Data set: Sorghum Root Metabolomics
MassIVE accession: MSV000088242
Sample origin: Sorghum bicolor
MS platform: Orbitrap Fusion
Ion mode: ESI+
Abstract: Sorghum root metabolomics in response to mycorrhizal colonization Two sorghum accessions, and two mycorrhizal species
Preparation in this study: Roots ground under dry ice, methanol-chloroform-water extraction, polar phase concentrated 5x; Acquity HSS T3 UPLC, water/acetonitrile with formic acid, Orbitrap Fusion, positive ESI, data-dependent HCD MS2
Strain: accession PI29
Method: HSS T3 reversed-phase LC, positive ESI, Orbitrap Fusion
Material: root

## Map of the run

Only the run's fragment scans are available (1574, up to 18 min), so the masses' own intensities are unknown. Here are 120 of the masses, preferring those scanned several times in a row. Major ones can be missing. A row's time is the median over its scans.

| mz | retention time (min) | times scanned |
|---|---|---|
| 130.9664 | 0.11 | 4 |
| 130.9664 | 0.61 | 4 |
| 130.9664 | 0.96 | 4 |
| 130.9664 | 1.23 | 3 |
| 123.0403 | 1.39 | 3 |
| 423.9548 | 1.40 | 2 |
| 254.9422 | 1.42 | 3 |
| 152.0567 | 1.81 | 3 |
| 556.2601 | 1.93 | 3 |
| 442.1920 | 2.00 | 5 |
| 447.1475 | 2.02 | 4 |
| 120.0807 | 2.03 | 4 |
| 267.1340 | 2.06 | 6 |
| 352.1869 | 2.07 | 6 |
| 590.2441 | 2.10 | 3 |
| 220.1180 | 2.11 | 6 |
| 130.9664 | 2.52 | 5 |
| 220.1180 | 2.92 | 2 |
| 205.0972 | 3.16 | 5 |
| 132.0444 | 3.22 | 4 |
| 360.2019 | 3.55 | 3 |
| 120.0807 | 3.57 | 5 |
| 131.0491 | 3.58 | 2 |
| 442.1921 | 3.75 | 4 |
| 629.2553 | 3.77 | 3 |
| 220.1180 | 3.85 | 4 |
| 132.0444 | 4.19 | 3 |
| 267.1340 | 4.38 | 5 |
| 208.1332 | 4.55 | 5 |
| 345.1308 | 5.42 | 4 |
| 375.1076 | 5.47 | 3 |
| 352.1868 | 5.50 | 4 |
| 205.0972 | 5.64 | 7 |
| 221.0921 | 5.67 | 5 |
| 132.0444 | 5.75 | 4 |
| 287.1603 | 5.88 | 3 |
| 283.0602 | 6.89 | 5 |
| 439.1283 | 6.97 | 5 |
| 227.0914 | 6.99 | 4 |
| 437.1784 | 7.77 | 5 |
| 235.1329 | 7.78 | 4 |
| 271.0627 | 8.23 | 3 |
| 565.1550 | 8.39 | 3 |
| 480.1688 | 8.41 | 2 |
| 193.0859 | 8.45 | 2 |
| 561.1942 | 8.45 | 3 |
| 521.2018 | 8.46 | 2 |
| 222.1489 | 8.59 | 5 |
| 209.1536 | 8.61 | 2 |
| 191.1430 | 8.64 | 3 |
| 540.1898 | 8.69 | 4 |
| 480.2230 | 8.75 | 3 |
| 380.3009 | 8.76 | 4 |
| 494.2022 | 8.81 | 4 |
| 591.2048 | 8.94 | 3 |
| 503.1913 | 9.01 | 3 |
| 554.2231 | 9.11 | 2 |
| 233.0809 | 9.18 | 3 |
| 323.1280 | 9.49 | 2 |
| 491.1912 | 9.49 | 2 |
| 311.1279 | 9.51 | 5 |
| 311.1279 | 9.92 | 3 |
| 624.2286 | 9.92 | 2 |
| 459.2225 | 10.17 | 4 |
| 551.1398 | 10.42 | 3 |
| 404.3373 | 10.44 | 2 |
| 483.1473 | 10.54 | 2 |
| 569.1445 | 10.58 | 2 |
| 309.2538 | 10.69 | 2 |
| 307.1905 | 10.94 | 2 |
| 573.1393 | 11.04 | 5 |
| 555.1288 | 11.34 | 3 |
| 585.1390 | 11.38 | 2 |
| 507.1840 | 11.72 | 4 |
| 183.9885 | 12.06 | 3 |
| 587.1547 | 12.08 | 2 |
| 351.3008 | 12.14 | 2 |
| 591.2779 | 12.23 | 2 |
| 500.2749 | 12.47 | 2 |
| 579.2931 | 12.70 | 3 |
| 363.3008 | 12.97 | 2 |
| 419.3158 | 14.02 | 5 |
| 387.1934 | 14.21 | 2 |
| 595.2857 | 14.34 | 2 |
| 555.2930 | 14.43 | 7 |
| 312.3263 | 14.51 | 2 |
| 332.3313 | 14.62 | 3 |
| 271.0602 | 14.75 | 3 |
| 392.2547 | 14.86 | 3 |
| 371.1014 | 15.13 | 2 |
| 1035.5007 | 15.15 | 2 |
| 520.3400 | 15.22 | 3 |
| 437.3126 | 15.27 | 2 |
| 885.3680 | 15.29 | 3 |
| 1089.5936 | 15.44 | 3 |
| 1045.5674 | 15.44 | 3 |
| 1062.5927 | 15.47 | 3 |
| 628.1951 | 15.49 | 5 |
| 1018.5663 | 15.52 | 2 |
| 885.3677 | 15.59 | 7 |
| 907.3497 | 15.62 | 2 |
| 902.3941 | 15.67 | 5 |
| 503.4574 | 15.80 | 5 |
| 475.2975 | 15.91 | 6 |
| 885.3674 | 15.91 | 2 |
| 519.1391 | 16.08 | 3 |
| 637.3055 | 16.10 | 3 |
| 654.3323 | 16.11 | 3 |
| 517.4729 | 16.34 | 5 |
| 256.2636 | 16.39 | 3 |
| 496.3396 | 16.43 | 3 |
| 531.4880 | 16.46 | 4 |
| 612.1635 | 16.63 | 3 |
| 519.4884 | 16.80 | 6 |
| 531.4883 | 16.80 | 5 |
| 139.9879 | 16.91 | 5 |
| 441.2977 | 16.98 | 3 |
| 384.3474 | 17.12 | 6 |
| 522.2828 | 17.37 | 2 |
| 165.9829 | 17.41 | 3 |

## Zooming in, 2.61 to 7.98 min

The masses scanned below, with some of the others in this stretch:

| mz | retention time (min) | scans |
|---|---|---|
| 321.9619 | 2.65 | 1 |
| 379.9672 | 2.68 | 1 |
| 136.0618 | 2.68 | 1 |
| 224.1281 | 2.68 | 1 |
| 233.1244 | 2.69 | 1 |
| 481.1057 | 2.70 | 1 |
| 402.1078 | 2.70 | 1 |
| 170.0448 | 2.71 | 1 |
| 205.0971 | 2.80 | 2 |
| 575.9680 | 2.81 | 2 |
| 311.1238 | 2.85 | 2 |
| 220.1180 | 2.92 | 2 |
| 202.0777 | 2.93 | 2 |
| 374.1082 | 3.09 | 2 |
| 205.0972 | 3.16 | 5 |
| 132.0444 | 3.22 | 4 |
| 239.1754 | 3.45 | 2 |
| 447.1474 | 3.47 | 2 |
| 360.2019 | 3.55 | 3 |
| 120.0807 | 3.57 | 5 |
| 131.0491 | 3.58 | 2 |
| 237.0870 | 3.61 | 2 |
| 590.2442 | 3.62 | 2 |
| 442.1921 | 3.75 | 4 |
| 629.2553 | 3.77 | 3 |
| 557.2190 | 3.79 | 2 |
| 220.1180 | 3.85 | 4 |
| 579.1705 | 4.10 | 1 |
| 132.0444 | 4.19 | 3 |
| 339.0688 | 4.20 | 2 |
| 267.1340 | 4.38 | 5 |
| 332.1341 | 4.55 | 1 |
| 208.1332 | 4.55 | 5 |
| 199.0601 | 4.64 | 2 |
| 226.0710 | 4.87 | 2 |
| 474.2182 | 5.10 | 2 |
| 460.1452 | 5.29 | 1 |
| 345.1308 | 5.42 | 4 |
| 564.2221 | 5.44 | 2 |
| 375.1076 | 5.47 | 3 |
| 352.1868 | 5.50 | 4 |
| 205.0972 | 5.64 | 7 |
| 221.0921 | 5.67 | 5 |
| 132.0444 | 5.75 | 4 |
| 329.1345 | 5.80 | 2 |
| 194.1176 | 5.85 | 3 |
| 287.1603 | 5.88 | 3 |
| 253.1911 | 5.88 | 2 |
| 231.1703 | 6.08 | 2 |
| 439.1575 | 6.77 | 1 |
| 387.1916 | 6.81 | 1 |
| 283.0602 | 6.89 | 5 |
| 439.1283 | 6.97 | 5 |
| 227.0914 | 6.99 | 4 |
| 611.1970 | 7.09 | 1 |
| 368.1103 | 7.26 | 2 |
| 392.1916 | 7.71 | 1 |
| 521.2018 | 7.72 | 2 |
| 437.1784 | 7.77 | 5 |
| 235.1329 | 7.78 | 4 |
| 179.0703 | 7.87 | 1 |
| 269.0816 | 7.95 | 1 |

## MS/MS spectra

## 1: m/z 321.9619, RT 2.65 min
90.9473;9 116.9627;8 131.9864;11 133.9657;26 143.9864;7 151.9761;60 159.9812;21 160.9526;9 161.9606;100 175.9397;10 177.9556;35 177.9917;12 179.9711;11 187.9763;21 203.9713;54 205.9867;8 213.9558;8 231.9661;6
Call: Reads as inorganic or metal-containing ion.

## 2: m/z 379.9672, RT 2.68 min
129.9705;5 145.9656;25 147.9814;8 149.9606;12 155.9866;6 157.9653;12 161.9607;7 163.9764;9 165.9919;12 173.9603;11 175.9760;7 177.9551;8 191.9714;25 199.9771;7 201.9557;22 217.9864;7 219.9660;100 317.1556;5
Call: Reads as inorganic or metal-containing ion.

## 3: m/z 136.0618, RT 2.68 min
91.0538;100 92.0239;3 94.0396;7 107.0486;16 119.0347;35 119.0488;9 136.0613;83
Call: The ion is C5H6N5+.

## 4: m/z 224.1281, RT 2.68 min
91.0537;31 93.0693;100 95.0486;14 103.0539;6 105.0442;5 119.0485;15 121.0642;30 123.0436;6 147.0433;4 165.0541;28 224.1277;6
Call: The ion is C12H18NO3+.
Structure candidates for C12H18NO3 [M]+, most likely first:
  tyrosine betaine, C[N+](C)(C)C(Cc1ccc(O)cc1)C(=O)O, p=10%
  C[N+](C)(C)CC(OC(=O)O)c1ccccc1 (in silico), p=5%
  something else, p=85%
Peak assignments:
  91.0537 C7H7+ (loss of C5H11NO3)
  93.0693 C7H9+ (loss of C5H9NO3)
  95.0486 C6H7O+ (loss of C6H11NO2)
  103.0539 C8H7+ (loss of C4H11NO3)
  119.0485 C8H7O+ (loss of C4H11NO2)
  121.0642 C8H9O+ (loss of C4H9NO2)
  123.0436 C7H7O2+ (loss of C5H11NO)
  147.0433 C9H7O2+
  165.0541 C9H9O3+ (loss of C3H9N)
  224.1277 C12H18NO3+ (precursor)

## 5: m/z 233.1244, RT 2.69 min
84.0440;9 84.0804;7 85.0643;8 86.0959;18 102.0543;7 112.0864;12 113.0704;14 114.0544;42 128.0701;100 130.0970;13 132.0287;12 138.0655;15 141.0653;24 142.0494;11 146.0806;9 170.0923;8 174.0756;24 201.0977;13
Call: Ion C8H17N4O4+, likely [M+H]+ of C8H16N4O4; structure open. Likely class: Carboxylic acids and derivatives.
Peak assignments:
  84.0440 C4H6NO+ (loss of C4H11N3O3)
  84.0804 C5H10N+ (loss of C3H7N3O4)
  85.0643 C5H9O+ (loss of C3H8N4O3)
  86.0959 C5H12N+ (loss of C3H5N3O4)
  102.0543 C4H8NO2+ (loss of C4H9N3O2)
  112.0864 C5H10N3+ (loss of C3H7NO4)
  113.0704 C5H9N2O+ (loss of C3H8N2O3)
  114.0544 C5H8NO2+ (loss of C3H9N3O2)
  128.0701 C6H10NO2+ (loss of C2H7N3O2)
  130.0970 C5H12N3O+ (loss of C3H5NO3)
  132.0287 C4H6NO4+ (loss of C4H11N3)
  138.0655 C6H8N3O+
  141.0653 C6H9N2O2+ (loss of C2H8N2O2)
  142.0494 C6H8NO3+ (loss of C2H9N3O)
  146.0806 C6H12NO3+ (loss of C2H5N3O)
  170.0923 C7H12N3O2+ (loss of CH5NO2)
  174.0756 C7H12NO4+ (loss of CH5N3)
  201.0977 C7H13N4O3+ (loss of CH4O)

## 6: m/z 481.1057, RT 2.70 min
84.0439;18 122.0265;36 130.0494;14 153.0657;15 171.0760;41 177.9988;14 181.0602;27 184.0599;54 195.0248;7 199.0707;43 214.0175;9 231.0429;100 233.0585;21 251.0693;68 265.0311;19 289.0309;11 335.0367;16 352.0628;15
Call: Ion C16H25N4O9S2+, likely [M+H]+ of C16H24N4O9S2; structure open. Likely class: Carboxylic acids and derivatives.
Peak assignments:
  84.0439 C4H6NO+
  122.0265 C3H8NO2S+
  130.0494 C5H8NO3+
  153.0657 C7H9N2O2+
  171.0760 C7H11N2O3+
  177.9988 C5H8NO2S2+
  181.0602 C8H9N2O3+
  184.0599 C8H10NO4+
  199.0707 C8H11N2O4+
  265.0311 C8H13N2O4S2+
  289.0309 C10H13N2O4S2+ (loss of C6H12N2O5)
  352.0628 C11H18N3O6S2+ (loss of C5H7NO3)

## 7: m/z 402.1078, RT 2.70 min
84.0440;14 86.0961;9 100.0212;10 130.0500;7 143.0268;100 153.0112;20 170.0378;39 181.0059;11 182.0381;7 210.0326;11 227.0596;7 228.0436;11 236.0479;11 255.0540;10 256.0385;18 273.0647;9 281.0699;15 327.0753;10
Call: Ion C14H20N5O7S+, likely [M+H]+ of C14H19N5O7S; structure open. Likely class: Carboxylic acids and derivatives.
Peak assignments:
  84.0440 C4H6NO+
  86.0961 C5H12N+
  100.0212 C4H6NS+
  130.0500 C5H8NO3+
  143.0268 C5H7N2OS+
  153.0112 C6H5N2OS+
  170.0378 C6H8N3OS+
  181.0059 C7H5N2O2S+
  182.0381 C7H8N3OS+
  210.0326 C8H8N3O2S+ (loss of C6H12N2O5)
  227.0596 C8H11N4O2S+ (loss of C6H9NO5)
  228.0436 C8H10N3O3S+ (loss of C6H10N2O4)
  236.0479 C10H10N3O2S+ (loss of C4H10N2O5)
  255.0540 C9H11N4O3S+ (loss of C5H9NO4)
  256.0385 C9H10N3O4S+ (loss of C5H10N2O3)
  273.0647 C9H13N4O4S+ (loss of C5H7NO3)
  281.0699 C11H13N4O3S+ (loss of C3H7NO4)
  327.0753 C12H15N4O5S+ (loss of C2H5NO2)

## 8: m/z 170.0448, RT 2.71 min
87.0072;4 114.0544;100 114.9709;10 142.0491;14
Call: The ion is C7H8NO4+.
Peak assignments:
  114.0544 C5H8NO2+ (loss of C2O2)
  142.0491 C6H8NO3+ (loss of CO)

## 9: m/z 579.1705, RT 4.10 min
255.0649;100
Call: The ion is C27H31O14+.
Structure candidates for C27H30O14 [M+H]+, most likely first:
  O=c1c(-c2ccc(O)cc2)coc2cc(OC3OC(CO)C(OC4OC(CO)C(O)C(O)C4O)C(O)C3O)ccc12, p=35%
  Chrysin 7-O-beta-gentiobioside, O=c1cc(-c2ccccc2)oc2cc(OC3OC(COC4OC(CO)C(O)C(O)C4O)C(O)C(O)C3O)cc(O)c12, p=3%
  something else, p=62%
Peak assignments:
  255.0649 C15H11O4+

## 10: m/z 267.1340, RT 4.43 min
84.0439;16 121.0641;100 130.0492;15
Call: Ion C13H19N2O4+, likely [M+H]+ of C13H18N2O4; structure open. Likely class: Carboxylic acids and derivatives.
Structure candidates for C13H18N2O4 [M+H]+, most likely first:
  gamma-glutamyltyramine, NC(CCC(=O)NCCc1ccc(O)cc1)C(=O)O, p=57%
  something else, p=43%
Peak assignments:
  84.0439 C4H6NO+ (loss of C9H13NO3)
  121.0641 C8H9O+ (loss of C5H10N2O3)
  130.0492 C5H8NO3+ (loss of C8H11NO)

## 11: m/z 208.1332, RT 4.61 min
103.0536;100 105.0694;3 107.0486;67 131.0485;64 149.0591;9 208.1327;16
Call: The ion is C12H18NO2+.
Peak assignments:
  103.0536 C8H7+ (loss of C4H11NO2)
  107.0486 C7H7O+ (loss of C5H11NO)
  131.0485 C9H7O+
  149.0591 C9H9O2+ (loss of C3H9N)
  208.1327 C12H18NO2+ (precursor)

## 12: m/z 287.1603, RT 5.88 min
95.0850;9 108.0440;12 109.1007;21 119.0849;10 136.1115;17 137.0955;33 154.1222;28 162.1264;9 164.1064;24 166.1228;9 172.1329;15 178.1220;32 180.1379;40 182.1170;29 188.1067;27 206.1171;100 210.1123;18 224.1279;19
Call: Ion C13H23N2O5+, likely [M+H]+ of C13H22N2O5; structure open. Likely class: Carboxylic acids and derivatives.
Peak assignments:
  95.0850 C7H11+ (loss of C6H12N2O5)
  108.0440 C6H6NO+ (loss of C7H17NO4)
  109.1007 C8H13+ (loss of C5H10N2O5)
  119.0849 C9H11+ (loss of C4H12N2O5)
  136.1115 C9H14N+ (loss of C4H9NO5)
  137.0955 C9H13O+ (loss of C4H10N2O4)
  154.1222 C9H16NO+ (loss of C4H7NO4)
  162.1264 C11H16N+ (loss of C2H7NO5)
  164.1064 C10H14NO+ (loss of C3H9NO4)
  166.1228 C10H16NO+ (loss of C3H7NO4)
  172.1329 C9H18NO2+ (loss of C4H5NO3)
  178.1220 C11H16NO+ (loss of C2H7NO4)
  180.1379 C11H18NO+ (loss of C2H5NO4)
  182.1170 C10H16NO2+ (loss of C3H7NO3)
  188.1067 C12H14NO+
  206.1171 C12H16NO2+
  210.1123 C11H16NO3+ (loss of C2H7NO2)
  224.1279 C12H18NO3+ (loss of CH5NO2)

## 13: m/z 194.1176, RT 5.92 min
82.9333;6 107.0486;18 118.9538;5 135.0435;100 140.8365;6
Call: The ion is C11H16NO2+.
Peak assignments:
  107.0486 C7H7O+ (loss of C4H9NO)
  135.0435 C8H7O2+ (loss of C3H9N)

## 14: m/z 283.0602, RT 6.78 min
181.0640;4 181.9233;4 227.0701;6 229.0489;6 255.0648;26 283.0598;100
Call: The ion is C16H11O5+.
Peak assignments:
  181.0640 C13H9O+ (loss of C3H2O4)
  227.0701 C14H11O3+ (loss of C2O2)
  229.0489 C13H9O4+ (loss of C3H2O)
  255.0648 C15H11O4+ (loss of CO)
  283.0598 C16H11O5+ (precursor)

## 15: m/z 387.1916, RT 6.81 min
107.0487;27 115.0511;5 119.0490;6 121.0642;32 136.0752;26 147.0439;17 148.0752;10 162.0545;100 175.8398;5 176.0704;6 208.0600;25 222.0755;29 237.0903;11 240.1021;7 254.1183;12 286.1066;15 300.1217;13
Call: Ion C21H27N2O5+, likely [M]+ of C21H27N2O5; structure open. Likely class: Carboxylic acids and derivatives.
Structure candidates for C21H27N2O5 [M]+, most likely first:
  C[N+](C)(C)C(Cc1ccc(O)cc1)C(=O)NC(Cc1ccc(O)cc1)C(=O)O (in silico), p=22%
  something else, p=78%
Peak assignments:
  107.0487 C7H7O+
  119.0490 C8H7O+
  121.0642 C8H9O+
  136.0752 C8H10NO+
  147.0439 C9H7O2+
  148.0752 C9H10NO+
  162.0545 C9H8NO2+
  176.0704 C10H10NO2+
  208.0600 C10H10NO4+ (loss of C11H17NO)
  222.0755 C11H12NO4+ (loss of C10H15NO)
  237.0903 C16H13O2+ (loss of C5H14N2O3)
  286.1066 C16H16NO4+ (loss of C5H11NO)
  300.1217 C17H18NO4+ (loss of C4H9NO)

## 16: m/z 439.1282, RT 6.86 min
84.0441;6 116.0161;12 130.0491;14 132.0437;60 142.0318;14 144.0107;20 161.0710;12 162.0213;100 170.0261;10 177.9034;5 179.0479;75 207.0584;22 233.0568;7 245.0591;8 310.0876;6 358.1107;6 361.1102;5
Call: Ion C18H23N4O7S+, likely [M+H]+ of C18H22N4O7S; structure open. Likely class: Carboxylic acids and derivatives.
Peak assignments:
  84.0441 C4H6NO+
  116.0161 C4H6NOS+
  130.0491 C5H8NO3+
  132.0437 C8H6NO+
  142.0318 C6H8NOS+
  144.0107 C5H6NO2S+
  161.0710 C9H9N2O+
  162.0213 C5H8NO3S+
  170.0261 C7H8NO2S+
  207.0584 C10H11N2OS+

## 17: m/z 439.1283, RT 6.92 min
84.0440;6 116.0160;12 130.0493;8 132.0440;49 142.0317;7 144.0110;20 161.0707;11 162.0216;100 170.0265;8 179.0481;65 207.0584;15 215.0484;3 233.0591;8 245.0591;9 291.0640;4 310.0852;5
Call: Ion C18H23N4O7S+, likely [M+H]+ of C18H22N4O7S; structure open. Likely class: Carboxylic acids and derivatives.
Peak assignments:
  84.0440 C4H6NO+
  116.0160 C4H6NOS+
  130.0493 C5H8NO3+
  132.0440 C8H6NO+
  142.0317 C6H8NOS+
  144.0110 C5H6NO2S+
  161.0707 C9H9N2O+
  162.0216 C5H8NO3S+
  170.0265 C7H8NO2S+
  207.0584 C10H11N2OS+
  291.0640 C10H15N2O6S+ (loss of C8H8N2O)
  310.0852 C13H16N3O4S+ (loss of C5H7NO3)

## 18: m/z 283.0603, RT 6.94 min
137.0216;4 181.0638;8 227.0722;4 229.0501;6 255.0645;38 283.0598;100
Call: The ion is C16H11O5+.
Peak assignments:
  181.0638 C13H9O+ (loss of C3H2O4)
  255.0645 C15H11O4+ (loss of CO)
  283.0598 C16H11O5+ (precursor)

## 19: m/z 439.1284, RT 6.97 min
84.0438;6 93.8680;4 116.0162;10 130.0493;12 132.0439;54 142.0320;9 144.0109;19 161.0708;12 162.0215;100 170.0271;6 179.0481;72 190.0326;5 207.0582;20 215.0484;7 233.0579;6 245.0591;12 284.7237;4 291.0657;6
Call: Ion C18H23N4O7S+, likely [M+H]+ of C18H22N4O7S; structure open. Likely class: Carboxylic acids and derivatives.
Peak assignments:
  84.0438 C4H6NO+
  116.0162 C4H6NOS+
  130.0493 C5H8NO3+
  132.0439 C8H6NO+
  142.0320 C6H8NOS+
  144.0109 C5H6NO2S+
  161.0708 C9H9N2O+
  162.0215 C5H8NO3S+
  170.0271 C7H8NO2S+
  207.0582 C10H11N2OS+

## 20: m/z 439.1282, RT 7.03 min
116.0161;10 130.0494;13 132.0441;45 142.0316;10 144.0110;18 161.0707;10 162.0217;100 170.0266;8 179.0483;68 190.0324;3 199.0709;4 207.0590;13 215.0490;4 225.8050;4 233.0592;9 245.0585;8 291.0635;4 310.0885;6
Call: Ion C18H23N4O7S+, likely [M+H]+ of C18H22N4O7S; structure open. Likely class: Carboxylic acids and derivatives.
Peak assignments:
  116.0161 C4H6NOS+
  130.0494 C5H8NO3+
  132.0441 C8H6NO+
  142.0316 C6H8NOS+
  144.0110 C5H6NO2S+
  161.0707 C9H9N2O+
  162.0217 C5H8NO3S+
  170.0266 C7H8NO2S+
  291.0635 C10H15N2O6S+ (loss of C8H8N2O)

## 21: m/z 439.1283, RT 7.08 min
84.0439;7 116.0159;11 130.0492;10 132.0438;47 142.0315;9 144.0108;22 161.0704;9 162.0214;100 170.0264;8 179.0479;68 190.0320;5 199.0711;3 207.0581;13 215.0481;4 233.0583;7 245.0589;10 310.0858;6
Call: Ion C18H23N4O7S+, likely [M+H]+ of C18H22N4O7S; structure open. Likely class: Carboxylic acids and derivatives.
Peak assignments:
  84.0439 C4H6NO+
  116.0159 C4H6NOS+
  130.0492 C5H8NO3+
  132.0438 C8H6NO+
  142.0315 C6H8NOS+
  144.0108 C5H6NO2S+
  161.0704 C9H9N2O+
  162.0214 C5H8NO3S+
  170.0264 C7H8NO2S+
  190.0320 C10H8NOS+
  207.0581 C10H11N2OS+

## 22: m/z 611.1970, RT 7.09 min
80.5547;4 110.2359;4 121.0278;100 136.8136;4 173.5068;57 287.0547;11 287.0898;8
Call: The ion is C28H35O15+.
Peak assignments:
  121.0278 C7H5O2+
  287.0547 C15H11O6+
  287.0898 C16H15O5+

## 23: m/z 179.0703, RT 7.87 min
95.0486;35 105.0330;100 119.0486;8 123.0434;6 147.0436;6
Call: The ion is C10H11O3+.
Peak assignments:
  95.0486 C6H7O+ (loss of C4H4O2)
  105.0330 C7H5O+ (loss of C3H6O2)
  119.0486 C8H7O+ (loss of C2H4O2)
  123.0434 C7H7O2+ (loss of C3H4O)
  147.0436 C9H7O2+ (loss of CH4O)

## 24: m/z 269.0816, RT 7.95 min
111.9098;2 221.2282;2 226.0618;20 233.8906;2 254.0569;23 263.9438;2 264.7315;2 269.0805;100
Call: The ion is C16H13O4+.
Peak assignments:
  226.0618 C14H10O3+•
  254.0569 C15H10O4+•
  269.0805 C16H13O4+ (precursor)

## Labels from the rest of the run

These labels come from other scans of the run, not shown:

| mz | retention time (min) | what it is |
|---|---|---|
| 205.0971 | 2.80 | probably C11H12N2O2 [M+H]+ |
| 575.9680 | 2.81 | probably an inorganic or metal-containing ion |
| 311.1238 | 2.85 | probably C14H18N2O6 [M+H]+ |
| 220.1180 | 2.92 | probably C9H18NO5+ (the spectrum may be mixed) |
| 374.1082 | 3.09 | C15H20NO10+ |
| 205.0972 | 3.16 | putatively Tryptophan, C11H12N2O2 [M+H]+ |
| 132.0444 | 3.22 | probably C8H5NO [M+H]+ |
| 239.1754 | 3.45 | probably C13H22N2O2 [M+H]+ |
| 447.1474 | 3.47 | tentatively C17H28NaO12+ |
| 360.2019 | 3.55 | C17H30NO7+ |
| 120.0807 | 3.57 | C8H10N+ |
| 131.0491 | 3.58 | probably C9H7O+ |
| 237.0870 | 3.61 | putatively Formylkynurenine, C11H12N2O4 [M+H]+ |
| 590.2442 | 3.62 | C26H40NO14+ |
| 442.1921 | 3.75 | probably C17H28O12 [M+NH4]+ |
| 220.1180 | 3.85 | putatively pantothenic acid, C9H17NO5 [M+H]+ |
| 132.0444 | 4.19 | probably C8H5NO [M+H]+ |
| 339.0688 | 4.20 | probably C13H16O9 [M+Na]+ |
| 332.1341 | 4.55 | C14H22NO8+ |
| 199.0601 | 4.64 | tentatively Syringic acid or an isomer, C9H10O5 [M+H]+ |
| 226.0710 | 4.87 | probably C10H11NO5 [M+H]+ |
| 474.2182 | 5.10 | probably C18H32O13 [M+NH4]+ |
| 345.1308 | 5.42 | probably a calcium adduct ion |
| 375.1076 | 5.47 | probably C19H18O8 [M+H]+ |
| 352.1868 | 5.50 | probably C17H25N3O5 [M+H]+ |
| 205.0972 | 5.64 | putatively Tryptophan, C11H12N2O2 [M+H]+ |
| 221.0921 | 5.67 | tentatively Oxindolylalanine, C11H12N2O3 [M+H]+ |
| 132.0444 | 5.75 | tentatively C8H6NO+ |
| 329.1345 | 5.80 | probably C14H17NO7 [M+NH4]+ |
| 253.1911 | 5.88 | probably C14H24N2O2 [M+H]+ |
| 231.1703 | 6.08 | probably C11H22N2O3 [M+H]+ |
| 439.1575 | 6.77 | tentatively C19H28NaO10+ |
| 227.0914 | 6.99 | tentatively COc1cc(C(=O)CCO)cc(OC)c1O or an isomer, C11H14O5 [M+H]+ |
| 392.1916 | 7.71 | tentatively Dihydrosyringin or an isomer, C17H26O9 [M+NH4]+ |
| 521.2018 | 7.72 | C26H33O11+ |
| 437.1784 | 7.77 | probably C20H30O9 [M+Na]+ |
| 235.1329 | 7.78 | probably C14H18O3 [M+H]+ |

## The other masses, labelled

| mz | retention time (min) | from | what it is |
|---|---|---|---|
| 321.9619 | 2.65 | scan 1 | probably an inorganic or metal-containing ion |
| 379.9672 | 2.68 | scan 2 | probably an inorganic or metal-containing ion |
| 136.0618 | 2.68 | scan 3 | probably C5H6N5+ |
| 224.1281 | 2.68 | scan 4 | C12H18NO3+ |
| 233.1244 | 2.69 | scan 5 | probably C8H16N4O4 [M+H]+ |
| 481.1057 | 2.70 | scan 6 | probably C16H24N4O9S2 [M+H]+ |
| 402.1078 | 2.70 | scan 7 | probably C14H19N5O7S [M+H]+ |
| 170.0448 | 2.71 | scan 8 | C7H8NO4+ |
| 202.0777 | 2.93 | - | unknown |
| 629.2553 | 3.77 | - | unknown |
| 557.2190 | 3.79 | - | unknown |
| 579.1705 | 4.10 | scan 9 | C27H31O14+ |
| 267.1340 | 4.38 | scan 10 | probably C13H18N2O4 [M+H]+ |
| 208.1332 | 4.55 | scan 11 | C12H18NO2+ |
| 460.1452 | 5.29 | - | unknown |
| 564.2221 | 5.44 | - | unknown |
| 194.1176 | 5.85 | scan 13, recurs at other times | C11H16NO2+ (perhaps background, or a peak's tail) |
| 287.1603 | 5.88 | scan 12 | probably C13H22N2O5 [M+H]+ |
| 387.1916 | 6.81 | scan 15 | probably C21H27N2O5 [M]+ |
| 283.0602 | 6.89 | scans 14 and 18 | C16H11O5+ |
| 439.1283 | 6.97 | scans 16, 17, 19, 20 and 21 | probably C18H22N4O7S [M+H]+ |
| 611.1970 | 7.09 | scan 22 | C28H35O15+ |
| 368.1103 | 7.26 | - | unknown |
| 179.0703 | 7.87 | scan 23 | C10H11O3+ |
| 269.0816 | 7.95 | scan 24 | C16H13O4+ |